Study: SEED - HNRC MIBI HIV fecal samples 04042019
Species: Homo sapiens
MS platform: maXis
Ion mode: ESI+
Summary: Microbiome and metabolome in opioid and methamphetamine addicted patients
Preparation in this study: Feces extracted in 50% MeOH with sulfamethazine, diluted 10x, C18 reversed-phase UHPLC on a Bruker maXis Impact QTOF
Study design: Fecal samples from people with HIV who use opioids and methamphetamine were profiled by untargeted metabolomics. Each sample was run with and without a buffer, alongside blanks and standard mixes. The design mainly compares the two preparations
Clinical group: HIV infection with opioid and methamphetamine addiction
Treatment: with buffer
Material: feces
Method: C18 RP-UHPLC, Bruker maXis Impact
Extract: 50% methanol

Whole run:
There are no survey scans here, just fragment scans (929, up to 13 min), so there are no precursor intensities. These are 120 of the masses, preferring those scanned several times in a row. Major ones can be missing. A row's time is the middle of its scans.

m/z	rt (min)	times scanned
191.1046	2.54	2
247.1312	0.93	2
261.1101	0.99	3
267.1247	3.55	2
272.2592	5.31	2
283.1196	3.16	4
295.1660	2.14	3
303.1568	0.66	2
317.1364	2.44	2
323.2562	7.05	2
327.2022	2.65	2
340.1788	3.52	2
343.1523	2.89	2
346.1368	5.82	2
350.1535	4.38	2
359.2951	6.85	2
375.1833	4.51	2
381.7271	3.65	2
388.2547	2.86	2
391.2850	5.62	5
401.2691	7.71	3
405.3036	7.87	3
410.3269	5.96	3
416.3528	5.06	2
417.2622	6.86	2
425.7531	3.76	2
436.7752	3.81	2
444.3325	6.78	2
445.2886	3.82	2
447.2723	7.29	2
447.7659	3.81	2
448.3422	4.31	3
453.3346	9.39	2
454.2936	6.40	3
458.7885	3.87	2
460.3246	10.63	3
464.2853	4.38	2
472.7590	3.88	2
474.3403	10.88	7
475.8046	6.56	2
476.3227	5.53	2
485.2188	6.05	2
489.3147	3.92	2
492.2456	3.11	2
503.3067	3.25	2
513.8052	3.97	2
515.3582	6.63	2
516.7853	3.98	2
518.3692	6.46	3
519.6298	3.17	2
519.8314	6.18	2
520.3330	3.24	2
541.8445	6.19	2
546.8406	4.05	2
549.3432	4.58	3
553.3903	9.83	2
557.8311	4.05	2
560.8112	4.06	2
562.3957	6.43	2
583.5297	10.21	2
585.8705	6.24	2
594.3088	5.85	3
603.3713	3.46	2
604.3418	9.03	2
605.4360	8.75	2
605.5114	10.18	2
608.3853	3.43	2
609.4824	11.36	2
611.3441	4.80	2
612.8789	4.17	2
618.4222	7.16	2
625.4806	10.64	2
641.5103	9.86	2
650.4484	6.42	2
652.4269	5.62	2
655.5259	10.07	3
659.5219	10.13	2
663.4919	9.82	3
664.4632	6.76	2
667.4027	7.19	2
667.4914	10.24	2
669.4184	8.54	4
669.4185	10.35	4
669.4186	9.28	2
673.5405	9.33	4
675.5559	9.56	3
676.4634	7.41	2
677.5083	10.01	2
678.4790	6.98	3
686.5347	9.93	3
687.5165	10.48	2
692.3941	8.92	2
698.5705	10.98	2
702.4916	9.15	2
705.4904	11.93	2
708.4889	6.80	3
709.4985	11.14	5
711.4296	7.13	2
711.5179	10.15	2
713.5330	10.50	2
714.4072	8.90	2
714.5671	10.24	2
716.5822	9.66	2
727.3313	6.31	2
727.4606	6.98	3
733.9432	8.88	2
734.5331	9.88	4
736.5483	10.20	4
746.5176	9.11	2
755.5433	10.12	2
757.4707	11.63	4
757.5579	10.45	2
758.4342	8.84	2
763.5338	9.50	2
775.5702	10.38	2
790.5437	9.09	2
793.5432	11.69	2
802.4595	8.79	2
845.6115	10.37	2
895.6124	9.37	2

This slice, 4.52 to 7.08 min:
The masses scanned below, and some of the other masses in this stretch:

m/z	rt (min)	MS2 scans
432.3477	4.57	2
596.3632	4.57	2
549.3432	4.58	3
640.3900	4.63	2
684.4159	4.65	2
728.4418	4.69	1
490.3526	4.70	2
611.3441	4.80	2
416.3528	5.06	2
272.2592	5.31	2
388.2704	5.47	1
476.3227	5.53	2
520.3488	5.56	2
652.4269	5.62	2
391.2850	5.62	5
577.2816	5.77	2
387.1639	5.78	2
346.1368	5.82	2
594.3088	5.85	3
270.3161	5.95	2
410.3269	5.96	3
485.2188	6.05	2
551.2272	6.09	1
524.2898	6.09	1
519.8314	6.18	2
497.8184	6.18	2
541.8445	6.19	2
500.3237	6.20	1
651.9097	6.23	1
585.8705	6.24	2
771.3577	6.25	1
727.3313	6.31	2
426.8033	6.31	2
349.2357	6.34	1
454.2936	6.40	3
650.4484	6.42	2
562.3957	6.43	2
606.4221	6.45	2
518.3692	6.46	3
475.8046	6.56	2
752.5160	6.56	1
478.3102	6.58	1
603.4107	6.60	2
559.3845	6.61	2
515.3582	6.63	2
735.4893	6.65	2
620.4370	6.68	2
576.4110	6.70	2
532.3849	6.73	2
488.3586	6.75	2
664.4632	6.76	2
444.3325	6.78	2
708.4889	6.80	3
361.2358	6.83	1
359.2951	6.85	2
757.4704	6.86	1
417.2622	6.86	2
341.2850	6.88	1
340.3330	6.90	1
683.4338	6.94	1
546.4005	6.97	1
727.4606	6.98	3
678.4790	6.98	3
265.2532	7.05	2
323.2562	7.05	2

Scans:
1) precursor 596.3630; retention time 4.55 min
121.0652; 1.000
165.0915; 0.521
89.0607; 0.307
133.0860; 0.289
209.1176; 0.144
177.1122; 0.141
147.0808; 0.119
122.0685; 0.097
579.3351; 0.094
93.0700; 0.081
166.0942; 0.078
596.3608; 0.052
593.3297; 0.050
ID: [M+NH4]+ of C28H50O12, probably OCCOCCOCCOCCOCCOCCOCCOCCOCCOCCOCCOc1ccccc1. Estimated probability 0.71. Class: Phenol ethers.
Candidates for C28H50O12 [M+NH4]+, with the chance of each:
- OCCOCCOCCOCCOCCOCCOCCOCCOCCOCCOCCOc1ccccc1 (71%)
- something else (29%)
Peak assignments:
- m/z 596.3608 C28H54NO12+ precursor
- m/z 209.1176 C12H17O3+
- m/z 177.1122 C8H17O4+
- m/z 165.0915 C10H13O2+
- m/z 147.0808 C10H11O+
- m/z 121.0652 C8H9O+
- m/z 93.0700 C7H9+
- m/z 89.0607 C4H9O2+

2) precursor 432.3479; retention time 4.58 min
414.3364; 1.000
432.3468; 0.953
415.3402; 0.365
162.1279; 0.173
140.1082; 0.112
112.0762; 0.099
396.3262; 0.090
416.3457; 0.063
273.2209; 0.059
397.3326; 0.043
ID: Tentatively CC1CNC2C(C)C3C(CC4C5CCC6CC(O)CCC6(C)C5CCC43C)OC2(O)C1 or a related isomer (C27H45NO3, [M+H]+). Estimated probability 0.51. Class: Steroids and steroid derivatives.
Candidates for C27H45NO3 [M+H]+, with the chance of each:
- CC1CNC2C(C)C3C(CC4C5CCC6CC(O)CCC6(C)C5CCC43C)OC2(O)C1 (35%)
- CC1CNC2(CC1O)OC1CC3C4CCC5CC(O)CCC5(C)C4CCC3(C)C1C2C (6%)
- Peimine, CC1CCC2N(C1)CC1C3CC4C(CC(O)C5CC(O)CCC54C)C3CCC1C2(C)O (3%)
- something else (56%)
Peak assignments:
- m/z 432.3468 C27H46NO3+ precursor
- m/z 414.3364 C27H44NO2+ (H2O lost)
- m/z 396.3262 C27H42NO+ (2 H2O lost)
- m/z 162.1279 C11H16N+
- m/z 140.1082 C8H14NO+
- m/z 112.0762 C6H10NO+

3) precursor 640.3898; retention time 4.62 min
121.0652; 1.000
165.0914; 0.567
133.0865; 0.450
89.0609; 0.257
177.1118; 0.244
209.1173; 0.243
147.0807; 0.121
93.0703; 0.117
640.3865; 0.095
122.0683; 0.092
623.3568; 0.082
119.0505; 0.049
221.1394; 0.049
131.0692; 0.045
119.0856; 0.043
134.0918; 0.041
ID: [M+NH4]+ of C30H54O13, probably OCCOCCOCCOCCOCCOCCOCCOCCOCCOCCOCCOCCOc1ccccc1. Estimated probability 0.74. Class: Phenol ethers.
Candidates for C30H54O13 [M+NH4]+, with the chance of each:
- OCCOCCOCCOCCOCCOCCOCCOCCOCCOCCOCCOCCOc1ccccc1 (74%)
- something else (26%)
Peak assignments:
- m/z 640.3865 C30H58NO13+ precursor
- m/z 221.1394 C10H21O5+
- m/z 209.1173 C12H17O3+
- m/z 165.0914 C10H13O2+
- m/z 147.0807 C10H11O+
- m/z 121.0652 C8H9O+
- m/z 119.0856 C9H11+
- m/z 119.0505 C8H7O+
- m/z 93.0703 C7H9+
- m/z 89.0609 C4H9O2+

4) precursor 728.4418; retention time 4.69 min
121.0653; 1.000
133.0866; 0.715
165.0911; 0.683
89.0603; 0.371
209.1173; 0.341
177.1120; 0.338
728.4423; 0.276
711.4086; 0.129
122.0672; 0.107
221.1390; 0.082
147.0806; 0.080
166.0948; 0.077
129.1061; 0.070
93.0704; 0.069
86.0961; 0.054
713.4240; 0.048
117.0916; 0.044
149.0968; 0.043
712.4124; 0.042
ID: [M+NH4]+ of C34H62O15; best candidate, uncertain: OCCOCCOCCOCCOCCOCCOCCOCCOCCOCCOCCOCCOCCOCCOc1ccccc1. Estimated probability 0.68. Class: Phenol ethers.
Candidates for C34H62O15 [M+NH4]+, with the chance of each:
- OCCOCCOCCOCCOCCOCCOCCOCCOCCOCCOCCOCCOCCOCCOc1ccccc1 (68%)
- something else (32%)
Peak assignments:
- m/z 728.4423 C34H66NO15+ precursor
- m/z 221.1390 C10H21O5+
- m/z 209.1173 C12H17O3+
- m/z 165.0911 C10H13O2+
- m/z 149.0968 C10H13O+
- m/z 147.0806 C10H11O+
- m/z 121.0653 C8H9O+
- m/z 117.0916 C6H13O2+
- m/z 93.0704 C7H9+
- m/z 89.0603 C4H9O2+

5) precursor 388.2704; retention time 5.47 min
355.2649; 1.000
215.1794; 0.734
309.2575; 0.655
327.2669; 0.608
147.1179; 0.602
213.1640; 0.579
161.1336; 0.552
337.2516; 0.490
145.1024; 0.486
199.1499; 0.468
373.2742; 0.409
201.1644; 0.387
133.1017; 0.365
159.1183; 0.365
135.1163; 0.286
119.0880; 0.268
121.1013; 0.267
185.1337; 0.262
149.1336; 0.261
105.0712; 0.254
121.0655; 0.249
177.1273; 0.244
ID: Small ions: 161.1336 C12H17+, 159.1183 C12H15+, 149.1336 C11H17+, 147.1179 C11H15+, 145.1024 C11H13+, 121.1013 C9H13+, 105.0712 C8H9+. No formula scored well. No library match.

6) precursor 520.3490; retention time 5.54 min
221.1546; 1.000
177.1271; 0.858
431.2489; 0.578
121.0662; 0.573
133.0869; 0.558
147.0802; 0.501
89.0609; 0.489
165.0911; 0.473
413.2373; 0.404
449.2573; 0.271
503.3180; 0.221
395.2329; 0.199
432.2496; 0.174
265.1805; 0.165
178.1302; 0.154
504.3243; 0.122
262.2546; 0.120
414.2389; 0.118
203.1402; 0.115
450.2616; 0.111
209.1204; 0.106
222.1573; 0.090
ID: Ion formula probably C26H50NO9+. This scan alone may not settle the call.

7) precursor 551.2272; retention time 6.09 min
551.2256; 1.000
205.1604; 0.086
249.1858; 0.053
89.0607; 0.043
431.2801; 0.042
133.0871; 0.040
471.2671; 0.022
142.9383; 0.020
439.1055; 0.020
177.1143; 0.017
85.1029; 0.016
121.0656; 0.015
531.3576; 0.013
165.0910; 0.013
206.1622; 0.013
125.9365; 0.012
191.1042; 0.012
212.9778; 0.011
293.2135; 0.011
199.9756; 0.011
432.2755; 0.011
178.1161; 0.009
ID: Small ions: 121.0656 C8H9O+, 89.0607 C4H9O2+. No formula scored well. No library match.

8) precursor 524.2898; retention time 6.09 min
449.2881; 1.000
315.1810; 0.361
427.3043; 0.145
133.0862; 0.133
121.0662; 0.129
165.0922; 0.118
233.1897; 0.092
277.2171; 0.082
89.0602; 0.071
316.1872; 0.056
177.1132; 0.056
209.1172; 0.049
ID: The ion is C24H46NO9S+. This scan alone may not settle the call. Much of the strong signal is not assigned to this ion.

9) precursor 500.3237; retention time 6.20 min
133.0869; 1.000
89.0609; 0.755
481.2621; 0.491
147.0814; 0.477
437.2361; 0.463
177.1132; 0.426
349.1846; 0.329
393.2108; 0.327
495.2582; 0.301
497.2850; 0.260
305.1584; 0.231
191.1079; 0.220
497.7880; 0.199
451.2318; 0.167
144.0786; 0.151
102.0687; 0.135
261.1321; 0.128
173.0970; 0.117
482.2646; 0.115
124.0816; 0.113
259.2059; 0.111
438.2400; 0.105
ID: Small ions: 89.0609 C4H9O2+. No formula scored well. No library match.

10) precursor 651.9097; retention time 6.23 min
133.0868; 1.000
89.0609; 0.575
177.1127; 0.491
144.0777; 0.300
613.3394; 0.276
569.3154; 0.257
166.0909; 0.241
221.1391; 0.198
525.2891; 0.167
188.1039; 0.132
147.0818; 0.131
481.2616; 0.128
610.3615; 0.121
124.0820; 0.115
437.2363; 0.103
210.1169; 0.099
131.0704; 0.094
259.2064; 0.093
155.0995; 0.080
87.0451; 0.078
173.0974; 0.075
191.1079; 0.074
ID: Small ions: 89.0609 C4H9O2+, 87.0451 C4H7O2+. No formula scored well. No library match.

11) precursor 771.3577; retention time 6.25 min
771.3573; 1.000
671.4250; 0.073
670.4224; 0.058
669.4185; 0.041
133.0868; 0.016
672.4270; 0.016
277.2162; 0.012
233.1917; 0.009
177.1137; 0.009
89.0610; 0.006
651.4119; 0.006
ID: Small ions: 89.0610 C4H9O2+. No formula scored well. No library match.

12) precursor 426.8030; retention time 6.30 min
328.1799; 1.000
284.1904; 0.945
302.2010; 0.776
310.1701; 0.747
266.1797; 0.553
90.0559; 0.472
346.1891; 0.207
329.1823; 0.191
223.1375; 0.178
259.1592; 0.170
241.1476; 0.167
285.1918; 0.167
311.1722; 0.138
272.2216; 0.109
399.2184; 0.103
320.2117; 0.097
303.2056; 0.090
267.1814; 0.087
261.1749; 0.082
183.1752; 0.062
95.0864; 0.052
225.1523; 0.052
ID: Small ions: 95.0864 C7H11+, 90.0559 C3H8NO2+. No formula scored well. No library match.

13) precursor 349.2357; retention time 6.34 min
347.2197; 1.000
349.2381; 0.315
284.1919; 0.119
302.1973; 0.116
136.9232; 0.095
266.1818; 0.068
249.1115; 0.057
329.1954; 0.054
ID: No formula scored well. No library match.

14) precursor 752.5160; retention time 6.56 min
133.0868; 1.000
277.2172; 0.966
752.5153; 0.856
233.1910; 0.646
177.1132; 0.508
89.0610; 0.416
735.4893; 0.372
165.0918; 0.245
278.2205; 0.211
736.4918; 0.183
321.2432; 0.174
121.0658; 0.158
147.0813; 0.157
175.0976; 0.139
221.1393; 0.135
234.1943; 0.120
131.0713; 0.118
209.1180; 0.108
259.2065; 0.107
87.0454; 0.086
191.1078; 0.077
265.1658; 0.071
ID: Tentatively CC(C)(C)CC(C)(C)c1ccc(OCCOCCOCCOCCOCCOCCOCCOCCOCCOCCOCCOCCO)cc1 or a related isomer (C38H70O13, [M+NH4]+). Estimated probability 0.52.
Candidates for C38H70O13 [M+NH4]+, with the chance of each:
- CC(C)(C)CC(C)(C)c1ccc(OCCOCCOCCOCCOCCOCCOCCOCCOCCOCCOCCOCCO)cc1 (30%)
- CCCCCCCCc1ccc(OCCOCCOCCOCCOCCOCCOCCOCCOCCOCCOCCOCCO)cc1 (12%)
- something else (58%)
Peak assignments:
- m/z 752.5153 C38H74NO13+ precursor
- m/z 735.4893 C38H71O13+ (NH3 lost)
- m/z 321.2432 C20H33O3+
- m/z 277.2172 C18H29O2+
- m/z 265.1658 C12H25O6+
- m/z 259.2065 C18H27O+
- m/z 233.1910 C16H25O+
- m/z 221.1393 C10H21O5+
- m/z 209.1180 C12H17O3+
- m/z 191.1078 C12H15O2+
- m/z 177.1132 C8H17O4+
- m/z 175.0976 C8H15O4+
- m/z 165.0918 C10H13O2+
- m/z 147.0813 C10H11O+
- m/z 131.0713 C6H11O3+
- m/z 121.0658 C8H9O+
- m/z 89.0610 C4H9O2+
- m/z 87.0454 C4H7O2+

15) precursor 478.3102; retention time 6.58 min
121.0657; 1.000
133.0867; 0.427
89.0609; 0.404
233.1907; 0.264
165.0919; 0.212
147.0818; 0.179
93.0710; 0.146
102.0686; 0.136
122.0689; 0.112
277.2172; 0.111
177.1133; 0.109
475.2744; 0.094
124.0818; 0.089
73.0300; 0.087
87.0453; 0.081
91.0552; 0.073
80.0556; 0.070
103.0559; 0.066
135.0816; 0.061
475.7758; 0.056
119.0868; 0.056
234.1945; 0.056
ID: Small ions: 135.0816 C9H11O+, 121.0657 C8H9O+, 119.0868 C9H11+, 93.0710 C7H9+, 91.0552 C7H7+, 89.0609 C4H9O2+, 87.0453 C4H7O2+. No formula scored well. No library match.

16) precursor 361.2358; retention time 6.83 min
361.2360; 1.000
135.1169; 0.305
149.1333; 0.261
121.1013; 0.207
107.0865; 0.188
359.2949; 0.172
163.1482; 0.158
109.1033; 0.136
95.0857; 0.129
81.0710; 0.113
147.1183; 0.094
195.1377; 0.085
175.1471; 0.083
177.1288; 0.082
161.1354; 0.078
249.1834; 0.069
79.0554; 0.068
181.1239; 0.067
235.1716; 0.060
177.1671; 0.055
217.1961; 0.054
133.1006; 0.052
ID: Ion C20H34NaO4+, likely [M+Na]+ of C20H34O4; structure open. Estimated probability 0.82.
Candidates for C20H34O4 [M+Na]+, with the chance of each:
- aphidicolin, CC1(CO)C(O)CCC2(C)C1CCC1CC3CC12CCC3(O)CO (13%)
- Kirenol, CC1(C(O)CO)C=C2CCC3C(C)(CO)CC(O)CC3(C)C2CC1 (6%)
- something else (81%)
Peak assignments:
- m/z 361.2360 C20H34NaO4+ precursor
- m/z 249.1834 C14H26NaO2+
- m/z 235.1716 C15H23O2+
- m/z 217.1961 C16H25+
- m/z 195.1377 C10H20NaO2+
- m/z 181.1239 C11H17O2+
- m/z 177.1288 C12H17O+
- m/z 163.1482 C12H19+
- m/z 149.1333 C11H17+
- m/z 147.1183 C11H15+
- m/z 135.1169 C10H15+
- m/z 121.1013 C9H13+
- m/z 107.0865 C8H11+
- m/z 95.0857 C7H11+
- m/z 81.0710 C6H9+
- m/z 79.0554 C6H7+

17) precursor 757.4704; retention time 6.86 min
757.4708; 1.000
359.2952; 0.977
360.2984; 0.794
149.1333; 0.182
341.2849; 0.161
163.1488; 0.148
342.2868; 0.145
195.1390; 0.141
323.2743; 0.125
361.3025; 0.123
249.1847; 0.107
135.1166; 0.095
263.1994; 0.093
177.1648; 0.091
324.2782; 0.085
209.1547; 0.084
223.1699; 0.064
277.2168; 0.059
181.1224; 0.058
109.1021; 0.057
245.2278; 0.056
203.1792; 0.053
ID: Ion formula probably C38H70NaO13+. Another ion of the same compound would help confirm this. Estimated probability 0.64.
Peak assignments:
- m/z 757.4708 C38H70NaO13+ precursor
- m/z 263.1994 C15H28NaO2+
- m/z 249.1847 C14H26NaO2+
- m/z 245.2278 C18H29+
- m/z 223.1699 C14H23O2+
- m/z 209.1547 C13H21O2+
- m/z 195.1390 C12H19O2+
- m/z 181.1224 C11H17O2+
- m/z 177.1648 C13H21+
- m/z 163.1488 C12H19+
- m/z 149.1333 C11H17+
- m/z 135.1166 C10H15+
- m/z 109.1021 C8H13+

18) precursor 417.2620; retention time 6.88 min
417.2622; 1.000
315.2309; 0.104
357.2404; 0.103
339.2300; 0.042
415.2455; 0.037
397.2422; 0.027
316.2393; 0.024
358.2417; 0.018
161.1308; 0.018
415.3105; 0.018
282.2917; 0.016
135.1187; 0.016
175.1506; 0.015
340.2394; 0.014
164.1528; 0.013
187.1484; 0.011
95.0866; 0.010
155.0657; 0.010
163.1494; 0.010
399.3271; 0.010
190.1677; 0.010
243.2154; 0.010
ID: Small ions: 163.1494 C12H19+, 95.0866 C7H11+. Formula candidates: C23H38NaO5+, score 0.26. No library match.

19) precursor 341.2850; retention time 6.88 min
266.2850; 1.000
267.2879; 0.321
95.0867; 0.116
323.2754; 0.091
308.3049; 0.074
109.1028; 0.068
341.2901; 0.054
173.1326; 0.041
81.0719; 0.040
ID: Ion formula probably C24H37O+. Another ion of the same compound would help confirm this. Much of the strong signal is not assigned to this ion.

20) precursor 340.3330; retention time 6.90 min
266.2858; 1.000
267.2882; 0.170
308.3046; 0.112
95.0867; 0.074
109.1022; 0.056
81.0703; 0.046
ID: Small ions: 109.1022 C8H13+, 95.0867 C7H11+. Formula candidates: C20H42N3O+, score 0.39. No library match.

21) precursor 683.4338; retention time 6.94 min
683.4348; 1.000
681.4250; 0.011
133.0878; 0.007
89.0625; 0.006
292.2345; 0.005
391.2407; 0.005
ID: Ion formula probably C35H64NaO11+. Another ion of the same compound would help confirm this.

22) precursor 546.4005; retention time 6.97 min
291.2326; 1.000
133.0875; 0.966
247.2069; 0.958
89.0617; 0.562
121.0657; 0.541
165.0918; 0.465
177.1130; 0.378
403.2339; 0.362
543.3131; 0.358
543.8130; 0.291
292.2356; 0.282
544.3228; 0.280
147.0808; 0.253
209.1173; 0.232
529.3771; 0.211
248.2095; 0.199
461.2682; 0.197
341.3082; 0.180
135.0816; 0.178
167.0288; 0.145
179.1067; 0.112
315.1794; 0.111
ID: Tentatively CCCCCCCCCc1ccc(OCCOCCOCCOCCOCCOCCOCCO)cc1 or a related isomer (C29H52O8, [M+NH4]+). Estimated probability 0.52. Class: Benzene and substituted derivatives.
Candidates for C29H52O8 [M+NH4]+, with the chance of each:
- CCCCCCCCCc1ccc(OCCOCCOCCOCCOCCOCCOCCO)cc1 (21%)
- CCCCCCC(C)(C)c1ccc(OCCOCCOCCOCCOCCOCCOCCO)cc1 (18%)
- something else (61%)
Peak assignments:
- m/z 529.3771 C29H53O8+ (NH3 lost)
- m/z 403.2339 C20H35O8+
- m/z 341.3082 C21H41O3+
- m/z 291.2326 C19H31O2+
- m/z 247.2069 C17H27O+
- m/z 209.1173 C12H17O3+
- m/z 179.1067 C11H15O2+
- m/z 165.0918 C10H13O2+
- m/z 147.0808 C10H11O+
- m/z 135.0816 C9H11O+
- m/z 121.0657 C8H9O+

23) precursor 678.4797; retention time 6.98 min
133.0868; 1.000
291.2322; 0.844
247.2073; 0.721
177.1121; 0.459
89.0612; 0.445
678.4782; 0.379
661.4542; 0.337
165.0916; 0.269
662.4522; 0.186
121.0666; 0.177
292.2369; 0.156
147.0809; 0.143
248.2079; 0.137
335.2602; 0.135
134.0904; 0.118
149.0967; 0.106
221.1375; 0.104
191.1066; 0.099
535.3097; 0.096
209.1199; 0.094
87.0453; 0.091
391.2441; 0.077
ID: Tentatively CCCCCCCCCc1ccc(OCCOCCOCCOCCOCCOCCOCCOCCOCCOCCO)cc1 or a related isomer (C35H64O11, [M+NH4]+). Estimated probability 0.51.
Candidates for C35H64O11 [M+NH4]+, with the chance of each:
- CCCCCCCCCc1ccc(OCCOCCOCCOCCOCCOCCOCCOCCOCCOCCO)cc1 (27%)
- CCCCCCC(C)(C)c1ccc(OCCOCCOCCOCCOCCOCCOCCOCCOCCOCCO)cc1 (16%)
- CC(C)CC(C)CC(C)c1ccc(OCCOCCOCCOCCOCCOCCOCCOCCOCCOCCO)cc1 (4%)
- something else (53%)
Peak assignments:
- m/z 678.4782 C35H68NO11+ precursor
- m/z 662.4522 C34H64NO11+ (CH4 lost)
- m/z 661.4542 C35H65O11+ (NH3 lost)
- m/z 335.2602 C21H35O3+
- m/z 291.2322 C19H31O2+
- m/z 247.2073 C17H27O+
- m/z 191.1066 C12H15O2+
- m/z 177.1121 C8H17O4+
- m/z 165.0916 C10H13O2+
- m/z 149.0967 C10H13O+
- m/z 147.0809 C10H11O+
- m/z 87.0453 C4H7O2+

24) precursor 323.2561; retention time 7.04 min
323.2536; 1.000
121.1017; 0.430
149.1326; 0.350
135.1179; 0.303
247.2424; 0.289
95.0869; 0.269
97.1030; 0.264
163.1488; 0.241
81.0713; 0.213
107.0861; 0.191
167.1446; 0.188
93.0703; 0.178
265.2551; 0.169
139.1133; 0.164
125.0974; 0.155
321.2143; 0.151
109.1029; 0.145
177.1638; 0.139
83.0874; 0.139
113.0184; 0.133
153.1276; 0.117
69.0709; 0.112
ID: Small ions: 121.1017 C9H13+, 107.0861 C8H11+, 95.0869 C7H11+, 93.0703 C7H9+, 81.0713 C6H9+, 69.0709 C5H9+. Formula candidates: C18H36NaO3+, score 0.09. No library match.

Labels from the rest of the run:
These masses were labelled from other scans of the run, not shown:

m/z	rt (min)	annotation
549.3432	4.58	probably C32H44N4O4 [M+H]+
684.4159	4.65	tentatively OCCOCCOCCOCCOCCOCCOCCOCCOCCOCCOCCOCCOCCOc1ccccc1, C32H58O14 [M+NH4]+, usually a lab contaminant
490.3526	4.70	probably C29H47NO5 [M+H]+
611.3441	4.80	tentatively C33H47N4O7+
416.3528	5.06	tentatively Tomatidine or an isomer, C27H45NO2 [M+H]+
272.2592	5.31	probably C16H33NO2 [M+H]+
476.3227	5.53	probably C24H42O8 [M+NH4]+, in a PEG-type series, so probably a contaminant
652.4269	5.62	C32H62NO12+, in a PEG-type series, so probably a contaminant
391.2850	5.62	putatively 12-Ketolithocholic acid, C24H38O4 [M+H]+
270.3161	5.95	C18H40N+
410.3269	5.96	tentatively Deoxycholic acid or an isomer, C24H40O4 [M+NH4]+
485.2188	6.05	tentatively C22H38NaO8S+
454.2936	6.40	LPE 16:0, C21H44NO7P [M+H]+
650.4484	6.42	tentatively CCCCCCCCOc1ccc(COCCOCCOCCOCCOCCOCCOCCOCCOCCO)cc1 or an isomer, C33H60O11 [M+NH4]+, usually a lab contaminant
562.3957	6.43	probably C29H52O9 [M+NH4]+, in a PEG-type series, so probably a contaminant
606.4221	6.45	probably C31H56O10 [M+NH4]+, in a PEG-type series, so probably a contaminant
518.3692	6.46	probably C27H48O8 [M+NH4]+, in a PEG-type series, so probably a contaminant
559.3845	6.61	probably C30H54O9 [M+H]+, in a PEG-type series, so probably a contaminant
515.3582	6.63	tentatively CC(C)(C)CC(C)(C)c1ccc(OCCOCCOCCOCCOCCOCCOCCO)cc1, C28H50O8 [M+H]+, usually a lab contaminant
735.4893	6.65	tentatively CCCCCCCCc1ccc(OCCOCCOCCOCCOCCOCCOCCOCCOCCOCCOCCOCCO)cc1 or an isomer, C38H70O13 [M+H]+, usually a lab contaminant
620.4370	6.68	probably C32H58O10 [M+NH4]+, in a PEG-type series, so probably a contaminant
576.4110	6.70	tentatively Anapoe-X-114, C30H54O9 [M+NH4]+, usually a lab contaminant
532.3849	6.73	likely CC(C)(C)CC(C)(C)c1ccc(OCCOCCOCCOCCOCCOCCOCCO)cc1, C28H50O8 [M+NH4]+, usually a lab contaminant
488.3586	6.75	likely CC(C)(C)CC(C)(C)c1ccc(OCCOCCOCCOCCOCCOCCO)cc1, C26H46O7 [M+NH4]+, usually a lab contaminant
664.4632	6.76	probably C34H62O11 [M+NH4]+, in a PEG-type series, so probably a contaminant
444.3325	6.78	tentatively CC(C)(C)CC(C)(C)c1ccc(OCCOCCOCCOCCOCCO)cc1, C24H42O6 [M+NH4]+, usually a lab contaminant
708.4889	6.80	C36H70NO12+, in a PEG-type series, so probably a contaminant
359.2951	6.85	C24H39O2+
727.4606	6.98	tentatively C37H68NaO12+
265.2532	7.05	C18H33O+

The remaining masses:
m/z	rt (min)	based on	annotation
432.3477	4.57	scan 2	tentatively CC1CNC2C(C)C3C(CC4C5CCC6CC(O)CCC6(C)C5CCC43C)OC2(O)C1 or an isomer, C27H45NO3 [M+H]+
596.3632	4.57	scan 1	likely OCCOCCOCCOCCOCCOCCOCCOCCOCCOCCOCCOc1ccccc1, C28H50O12 [M+NH4]+, usually a lab contaminant
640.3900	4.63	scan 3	likely OCCOCCOCCOCCOCCOCCOCCOCCOCCOCCOCCOCCOc1ccccc1, C30H54O13 [M+NH4]+, usually a lab contaminant
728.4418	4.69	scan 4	tentatively OCCOCCOCCOCCOCCOCCOCCOCCOCCOCCOCCOCCOCCOCCOc1ccccc1, C34H62O15 [M+NH4]+, usually a lab contaminant
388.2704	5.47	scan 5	unknown
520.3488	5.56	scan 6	tentatively C26H50NO9+, in a PEG-type series, so probably a contaminant
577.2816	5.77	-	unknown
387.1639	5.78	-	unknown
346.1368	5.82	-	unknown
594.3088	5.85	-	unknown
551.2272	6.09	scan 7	unknown
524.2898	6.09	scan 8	probably C24H46NO9S+ (the spectrum may be mixed)
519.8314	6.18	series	probably a PEG-type polymer or detergent, one of a series with steps of C2H4O
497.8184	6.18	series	probably a PEG-type polymer or detergent, one of a series with steps of C2H4O
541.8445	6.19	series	probably a PEG-type polymer or detergent, one of a series with steps of C2H4O
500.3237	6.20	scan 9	unknown
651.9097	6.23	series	probably a PEG-type polymer or detergent, one of a series with steps of C2H4O
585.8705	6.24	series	probably a PEG-type polymer or detergent, one of a series with steps of C2H4O
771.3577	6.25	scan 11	unknown
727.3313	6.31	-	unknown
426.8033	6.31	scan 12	unknown
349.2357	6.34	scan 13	unknown
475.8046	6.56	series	probably a PEG-type polymer or detergent, one of a series with steps of C2H4O
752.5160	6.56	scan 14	tentatively CC(C)(C)CC(C)(C)c1ccc(OCCOCCOCCOCCOCCOCCOCCOCCOCCOCCOCCOCCO)cc1 or an isomer, C38H70O13 [M+NH4]+, usually a lab contaminant
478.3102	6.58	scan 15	unknown
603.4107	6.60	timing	probably [M+H]+ of the molecule that gives 620.4370 (C32H58O10), in a PEG-type series, so probably a contaminant
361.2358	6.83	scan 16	probably C20H34O4 [M+Na]+
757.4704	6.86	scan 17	tentatively C38H70NaO13+
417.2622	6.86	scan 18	unknown
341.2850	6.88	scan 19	tentatively C24H37O+ (the spectrum may be mixed)
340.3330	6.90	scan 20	unknown
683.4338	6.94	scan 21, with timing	probably [M+Na]+ of the molecule that gives 678.4790 (C35H64O11), usually a lab contaminant
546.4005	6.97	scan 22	tentatively CCCCCCCCCc1ccc(OCCOCCOCCOCCOCCOCCOCCO)cc1 or an isomer, C29H52O8 [M+NH4]+, usually a lab contaminant
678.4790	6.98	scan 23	tentatively CCCCCCCCCc1ccc(OCCOCCOCCOCCOCCOCCOCCOCCOCCOCCO)cc1 or an isomer, C35H64O11 [M+NH4]+, usually a lab contaminant
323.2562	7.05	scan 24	unknown

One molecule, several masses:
- At 6.68 min, 2 masses probably come from one molecule, C32H58O10, in a PEG-type series, so probably a contaminant: 620.4370 [M+NH4]+ and 603.4107 [M+H]+.
- At 6.98 min, 2 masses probably come from one molecule, tentatively CCCCCCCCCc1ccc(OCCOCCOCCOCCOCCOCCOCCOCCOCCOCCO)cc1 or an isomer (C35H64O11), usually a lab contaminant: 678.4790 [M+NH4]+ and 683.4338 [M+Na]+.